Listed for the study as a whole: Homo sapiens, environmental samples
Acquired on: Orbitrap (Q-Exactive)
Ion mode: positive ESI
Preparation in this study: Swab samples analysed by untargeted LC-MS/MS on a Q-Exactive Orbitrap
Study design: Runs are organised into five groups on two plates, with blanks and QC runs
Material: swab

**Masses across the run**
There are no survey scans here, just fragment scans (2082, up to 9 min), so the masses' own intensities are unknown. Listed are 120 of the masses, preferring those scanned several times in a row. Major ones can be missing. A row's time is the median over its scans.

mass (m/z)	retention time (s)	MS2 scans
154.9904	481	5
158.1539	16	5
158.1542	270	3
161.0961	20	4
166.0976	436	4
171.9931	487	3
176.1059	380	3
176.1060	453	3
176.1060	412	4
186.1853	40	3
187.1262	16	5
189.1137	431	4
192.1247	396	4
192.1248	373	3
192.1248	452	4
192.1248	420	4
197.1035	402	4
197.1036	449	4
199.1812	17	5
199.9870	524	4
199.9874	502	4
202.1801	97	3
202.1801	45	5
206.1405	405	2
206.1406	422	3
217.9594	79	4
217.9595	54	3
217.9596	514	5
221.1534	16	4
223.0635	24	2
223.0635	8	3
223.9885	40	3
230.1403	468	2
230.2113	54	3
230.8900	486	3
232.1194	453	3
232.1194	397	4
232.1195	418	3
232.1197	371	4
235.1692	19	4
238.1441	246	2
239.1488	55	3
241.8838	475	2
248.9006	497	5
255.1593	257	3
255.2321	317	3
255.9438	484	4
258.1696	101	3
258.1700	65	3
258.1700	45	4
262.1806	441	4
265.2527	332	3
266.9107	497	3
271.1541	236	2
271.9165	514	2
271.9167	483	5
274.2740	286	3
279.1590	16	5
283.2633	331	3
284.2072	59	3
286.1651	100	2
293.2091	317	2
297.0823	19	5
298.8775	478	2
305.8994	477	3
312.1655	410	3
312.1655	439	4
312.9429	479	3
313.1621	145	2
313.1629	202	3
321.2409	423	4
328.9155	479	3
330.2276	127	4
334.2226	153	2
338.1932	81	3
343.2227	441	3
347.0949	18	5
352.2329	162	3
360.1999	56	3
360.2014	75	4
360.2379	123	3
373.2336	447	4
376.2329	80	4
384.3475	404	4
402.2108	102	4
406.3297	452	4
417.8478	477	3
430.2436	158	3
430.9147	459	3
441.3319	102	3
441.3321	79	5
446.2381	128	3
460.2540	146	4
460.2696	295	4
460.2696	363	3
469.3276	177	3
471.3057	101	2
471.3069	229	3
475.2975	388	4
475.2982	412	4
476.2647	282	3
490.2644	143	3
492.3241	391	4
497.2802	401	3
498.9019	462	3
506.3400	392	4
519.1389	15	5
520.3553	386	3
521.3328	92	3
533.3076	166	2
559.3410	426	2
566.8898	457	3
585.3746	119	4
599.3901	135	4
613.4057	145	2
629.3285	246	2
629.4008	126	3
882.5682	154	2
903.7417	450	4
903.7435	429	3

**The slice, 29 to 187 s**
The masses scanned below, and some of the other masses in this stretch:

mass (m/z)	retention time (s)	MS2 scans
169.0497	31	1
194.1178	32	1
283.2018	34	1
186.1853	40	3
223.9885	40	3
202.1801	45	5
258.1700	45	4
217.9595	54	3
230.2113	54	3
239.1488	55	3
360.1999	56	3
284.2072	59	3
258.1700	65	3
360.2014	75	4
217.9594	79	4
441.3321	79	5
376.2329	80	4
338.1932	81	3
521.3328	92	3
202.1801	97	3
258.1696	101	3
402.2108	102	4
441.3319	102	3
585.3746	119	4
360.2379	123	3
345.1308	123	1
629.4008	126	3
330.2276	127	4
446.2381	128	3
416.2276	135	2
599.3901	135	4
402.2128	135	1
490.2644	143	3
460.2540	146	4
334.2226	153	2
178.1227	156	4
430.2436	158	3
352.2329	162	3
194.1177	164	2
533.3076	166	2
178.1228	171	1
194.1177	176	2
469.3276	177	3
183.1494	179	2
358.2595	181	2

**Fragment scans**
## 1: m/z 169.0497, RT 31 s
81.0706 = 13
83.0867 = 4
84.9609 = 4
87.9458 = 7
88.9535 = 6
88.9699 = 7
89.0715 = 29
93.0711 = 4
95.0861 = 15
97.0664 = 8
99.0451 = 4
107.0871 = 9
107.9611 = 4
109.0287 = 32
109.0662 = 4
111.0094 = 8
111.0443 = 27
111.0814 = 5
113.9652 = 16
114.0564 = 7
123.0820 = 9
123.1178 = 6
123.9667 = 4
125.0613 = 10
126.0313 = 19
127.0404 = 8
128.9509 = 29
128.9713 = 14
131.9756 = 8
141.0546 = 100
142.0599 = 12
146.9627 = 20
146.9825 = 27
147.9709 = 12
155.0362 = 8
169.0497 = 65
Ion C8H9O4+, likely [M+H]+ of C8H8O4; structure open.
Candidates for C8H8O4 [M+H]+, with the chance of each:
2,5-Dimethoxy-1,4-benzoquinone, COC1=CC(=O)C(OC)=CC1=O: 8%
2,6-Dimethoxyquinone, COC1=CC(=O)C=C(OC)C1=O: 7%
4,5-dimethoxycyclohexa-3,5-diene-1,2-dione, COC1=CC(=O)C(=O)C=C1OC: 6%
3,5-dimethoxycyclohexa-3,5-diene-1,2-dione, COC1=CC(=O)C(=O)C(OC)=C1: 4%
something else: 75%
Peak assignments:
m/z 81.0706 C6H9+ loss of C2O4
m/z 109.0287 C6H5O2+ loss of C2H4O2
m/z 111.0443 C6H7O2+ loss of C2H2O2
m/z 126.0313 C6H6O3+•
m/z 127.0404 C6H7O3+ loss of C2H2O
m/z 141.0546 C7H9O3+ loss of CO
m/z 169.0497 precursor

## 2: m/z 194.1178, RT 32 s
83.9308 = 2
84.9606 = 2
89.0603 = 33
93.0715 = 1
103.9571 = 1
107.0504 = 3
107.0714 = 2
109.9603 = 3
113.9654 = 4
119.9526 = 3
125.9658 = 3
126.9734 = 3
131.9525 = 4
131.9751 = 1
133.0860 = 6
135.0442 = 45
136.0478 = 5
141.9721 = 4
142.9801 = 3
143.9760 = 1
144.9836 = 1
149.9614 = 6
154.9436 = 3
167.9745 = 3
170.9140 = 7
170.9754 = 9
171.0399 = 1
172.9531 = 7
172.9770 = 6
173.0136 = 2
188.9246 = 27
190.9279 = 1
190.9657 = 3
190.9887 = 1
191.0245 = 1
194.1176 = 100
The ion is C11H16NO2+.
Peak assignments:
m/z 107.0504 C7H7O+ loss of C4H9NO
m/z 135.0442 C8H7O2+ loss of C3H9N
m/z 194.1176 precursor

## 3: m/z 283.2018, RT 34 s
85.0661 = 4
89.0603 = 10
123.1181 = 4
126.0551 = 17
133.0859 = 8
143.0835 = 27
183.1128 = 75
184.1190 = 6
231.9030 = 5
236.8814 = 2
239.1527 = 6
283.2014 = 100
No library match. Formula: undetermined. Low-mass fragments fit 126.0551 C6H8NO2+, 89.0603 C4H9O2+.

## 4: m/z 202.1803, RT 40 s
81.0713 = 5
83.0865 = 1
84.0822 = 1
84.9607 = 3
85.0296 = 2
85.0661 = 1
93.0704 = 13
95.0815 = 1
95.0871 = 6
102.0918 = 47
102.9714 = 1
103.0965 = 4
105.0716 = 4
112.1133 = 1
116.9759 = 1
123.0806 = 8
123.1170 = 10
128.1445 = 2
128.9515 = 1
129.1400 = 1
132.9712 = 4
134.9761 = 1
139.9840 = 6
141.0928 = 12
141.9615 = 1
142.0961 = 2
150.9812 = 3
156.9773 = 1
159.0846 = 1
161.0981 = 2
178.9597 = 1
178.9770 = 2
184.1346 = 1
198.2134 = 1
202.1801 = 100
The ion is C11H24NO2+.
Peak assignments:
m/z 85.0296 C4H5O2+
m/z 93.0704 C7H9+
m/z 202.1801 precursor

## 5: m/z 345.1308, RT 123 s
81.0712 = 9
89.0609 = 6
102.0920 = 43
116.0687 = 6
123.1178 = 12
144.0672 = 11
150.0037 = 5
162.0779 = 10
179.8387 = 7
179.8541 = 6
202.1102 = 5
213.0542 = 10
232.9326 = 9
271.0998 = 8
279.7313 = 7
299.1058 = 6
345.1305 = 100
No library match. Formula: undetermined. Low-mass fragments fit 162.0779 C7H8N5+, 102.0920 C5H12NO+.

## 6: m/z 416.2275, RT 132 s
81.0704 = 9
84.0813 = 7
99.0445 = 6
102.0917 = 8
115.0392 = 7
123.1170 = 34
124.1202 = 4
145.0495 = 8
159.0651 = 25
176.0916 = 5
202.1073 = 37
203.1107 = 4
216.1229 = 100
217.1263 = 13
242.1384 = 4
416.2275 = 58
Ion C20H34NO8+, likely [M+H]+ of C20H33NO8; structure open.

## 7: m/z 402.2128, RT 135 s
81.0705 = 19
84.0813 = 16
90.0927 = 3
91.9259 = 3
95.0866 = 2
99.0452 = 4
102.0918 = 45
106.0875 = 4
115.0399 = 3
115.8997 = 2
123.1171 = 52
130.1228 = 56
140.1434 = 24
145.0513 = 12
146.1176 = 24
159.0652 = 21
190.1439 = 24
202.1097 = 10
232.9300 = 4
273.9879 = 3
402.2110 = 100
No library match. Ranked ion formulas (unconfirmed): C19H32NO8+, score 0.77. Assuming C19H32NO8+: fragments: 190.1439 C9H20NO3+, 159.0652 C7H11O4+, 115.0399 C5H7O3+, 99.0452 C5H7O2+, 95.0866 C7H11+, 81.0705 C6H9+.

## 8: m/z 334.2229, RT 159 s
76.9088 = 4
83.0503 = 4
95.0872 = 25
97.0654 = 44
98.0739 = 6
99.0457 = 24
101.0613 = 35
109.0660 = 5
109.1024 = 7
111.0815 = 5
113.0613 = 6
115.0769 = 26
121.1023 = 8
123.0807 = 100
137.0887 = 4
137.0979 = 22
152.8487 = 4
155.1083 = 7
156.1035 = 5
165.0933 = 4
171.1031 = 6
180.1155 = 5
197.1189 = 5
The ion is C16H32NO6+. This ion alone may not settle the call.
Peak assignments:
m/z 97.0654 C6H9O+
m/z 109.0660 C7H9O+
m/z 109.1024 C8H13+
m/z 111.0815 C7H11O+
m/z 121.1023 C9H13+
m/z 123.0807 C8H11O+
m/z 156.1035 C8H14NO2+ loss of C8H18O4
m/z 171.1031 C9H15O3+ loss of C7H17NO3

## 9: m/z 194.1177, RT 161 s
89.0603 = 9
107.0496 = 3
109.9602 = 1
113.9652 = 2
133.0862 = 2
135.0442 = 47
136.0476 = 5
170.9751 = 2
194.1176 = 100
The ion is C11H16NO2+.
Peak assignments:
m/z 107.0496 C7H7O+ loss of C4H9NO
m/z 135.0442 C8H7O2+ loss of C3H9N
m/z 194.1176 precursor

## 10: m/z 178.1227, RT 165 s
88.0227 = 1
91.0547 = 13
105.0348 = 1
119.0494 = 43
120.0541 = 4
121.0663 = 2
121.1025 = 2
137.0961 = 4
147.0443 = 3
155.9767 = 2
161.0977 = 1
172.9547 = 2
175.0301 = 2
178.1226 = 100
The ion is C11H16NO+.
Peak assignments:
m/z 91.0547 C7H7+ loss of C4H9NO
m/z 119.0494 C8H7O+ loss of C3H9N
m/z 121.1025 C9H13+ loss of C2H3NO
m/z 137.0961 C9H13O+ loss of C2H3N
m/z 178.1226 precursor

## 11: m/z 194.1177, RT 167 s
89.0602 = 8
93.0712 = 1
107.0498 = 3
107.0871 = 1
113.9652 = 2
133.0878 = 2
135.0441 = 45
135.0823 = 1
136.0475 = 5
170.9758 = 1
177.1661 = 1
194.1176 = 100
The ion is C11H16NO2+.
Peak assignments:
m/z 107.0498 C7H7O+ loss of C4H9NO
m/z 135.0441 C8H7O2+ loss of C3H9N
m/z 194.1176 precursor

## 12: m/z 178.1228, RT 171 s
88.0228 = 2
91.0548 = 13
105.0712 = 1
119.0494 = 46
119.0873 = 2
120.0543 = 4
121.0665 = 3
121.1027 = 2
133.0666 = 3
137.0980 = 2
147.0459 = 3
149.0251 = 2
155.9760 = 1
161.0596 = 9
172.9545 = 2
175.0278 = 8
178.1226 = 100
The ion is C11H16NO+.
Peak assignments:
m/z 91.0548 C7H7+ loss of C4H9NO
m/z 119.0494 C8H7O+ loss of C3H9N
m/z 178.1226 precursor

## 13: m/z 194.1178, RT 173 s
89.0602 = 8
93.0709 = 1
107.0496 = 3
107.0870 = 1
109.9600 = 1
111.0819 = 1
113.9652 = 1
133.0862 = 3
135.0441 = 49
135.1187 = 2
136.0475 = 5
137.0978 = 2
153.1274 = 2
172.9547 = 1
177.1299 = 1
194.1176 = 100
The ion is C11H16NO2+.
Peak assignments:
m/z 107.0496 C7H7O+ loss of C4H9NO
m/z 135.0441 C8H7O2+ loss of C3H9N
m/z 194.1176 precursor

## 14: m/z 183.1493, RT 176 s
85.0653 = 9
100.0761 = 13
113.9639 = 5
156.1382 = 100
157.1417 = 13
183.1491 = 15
Ion C10H19N2O+, likely [M+H]+ of C10H18N2O; structure open.
Peak assignments:
m/z 85.0653 C5H9O+ loss of C5H10N2
m/z 100.0761 C5H10NO+ loss of C5H9N
m/z 156.1382 C9H18NO+ loss of HCN
m/z 183.1491 precursor

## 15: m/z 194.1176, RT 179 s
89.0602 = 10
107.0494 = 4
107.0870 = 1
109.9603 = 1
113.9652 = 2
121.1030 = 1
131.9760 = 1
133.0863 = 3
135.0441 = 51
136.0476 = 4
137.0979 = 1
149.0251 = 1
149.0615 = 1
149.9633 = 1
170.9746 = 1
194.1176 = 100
The ion is C11H16NO2+.
Peak assignments:
m/z 107.0494 C7H7O+ loss of C4H9NO
m/z 135.0441 C8H7O2+ loss of C3H9N
m/z 194.1176 precursor

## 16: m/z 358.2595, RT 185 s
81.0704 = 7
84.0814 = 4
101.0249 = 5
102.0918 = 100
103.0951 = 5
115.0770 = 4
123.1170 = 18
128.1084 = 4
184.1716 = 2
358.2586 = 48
Best ion formula, uncertain: C19H36NO5+.
Candidates for C19H35NO5 [M+H]+, with the chance of each:
CCCCOC(=O)CCC(=O)OC1CC(C)(C)N(CCO)C(C)(C)C1 (in silico): 12%
something else: 88%
Peak assignments:
m/z 81.0704 C6H9+
m/z 84.0814 C5H10N+
m/z 102.0918 C5H12NO+
m/z 358.2586 precursor

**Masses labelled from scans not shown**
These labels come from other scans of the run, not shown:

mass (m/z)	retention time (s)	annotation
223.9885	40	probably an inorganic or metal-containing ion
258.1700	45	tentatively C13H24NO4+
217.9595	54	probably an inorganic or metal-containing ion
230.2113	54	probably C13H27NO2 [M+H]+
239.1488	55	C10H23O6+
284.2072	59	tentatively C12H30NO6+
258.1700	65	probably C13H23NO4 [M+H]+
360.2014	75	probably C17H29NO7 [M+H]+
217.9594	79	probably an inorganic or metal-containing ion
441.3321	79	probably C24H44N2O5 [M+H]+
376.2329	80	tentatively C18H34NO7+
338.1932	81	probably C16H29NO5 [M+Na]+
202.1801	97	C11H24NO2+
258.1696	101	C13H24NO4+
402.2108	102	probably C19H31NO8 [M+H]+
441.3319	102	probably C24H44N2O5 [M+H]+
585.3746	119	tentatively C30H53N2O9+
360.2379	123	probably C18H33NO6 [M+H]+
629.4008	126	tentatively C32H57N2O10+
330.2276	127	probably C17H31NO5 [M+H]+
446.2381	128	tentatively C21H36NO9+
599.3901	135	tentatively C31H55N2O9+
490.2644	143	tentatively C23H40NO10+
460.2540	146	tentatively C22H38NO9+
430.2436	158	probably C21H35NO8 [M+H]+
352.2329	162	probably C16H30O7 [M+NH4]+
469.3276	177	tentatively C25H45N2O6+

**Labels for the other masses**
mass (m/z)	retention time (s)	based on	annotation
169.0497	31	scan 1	probably C8H8O4 [M+H]+
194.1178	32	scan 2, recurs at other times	C11H16NO2+ (perhaps background, or a peak's tail)
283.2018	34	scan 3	unknown
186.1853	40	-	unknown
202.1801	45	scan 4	C11H24NO2+
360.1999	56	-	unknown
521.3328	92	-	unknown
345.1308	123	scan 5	unknown
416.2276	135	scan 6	probably C20H33NO8 [M+H]+
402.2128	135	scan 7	unknown
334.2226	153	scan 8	probably C16H32NO6+
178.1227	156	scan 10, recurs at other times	C11H16NO+ (perhaps background, or a peak's tail)
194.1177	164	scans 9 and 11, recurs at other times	C11H16NO2+ (perhaps background, or a peak's tail)
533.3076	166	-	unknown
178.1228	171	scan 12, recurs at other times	C11H16NO+ (perhaps background, or a peak's tail)
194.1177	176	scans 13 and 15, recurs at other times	C11H16NO2+ (perhaps background, or a peak's tail)
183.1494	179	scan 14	probably C10H18N2O [M+H]+
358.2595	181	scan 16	tentatively C19H36NO5+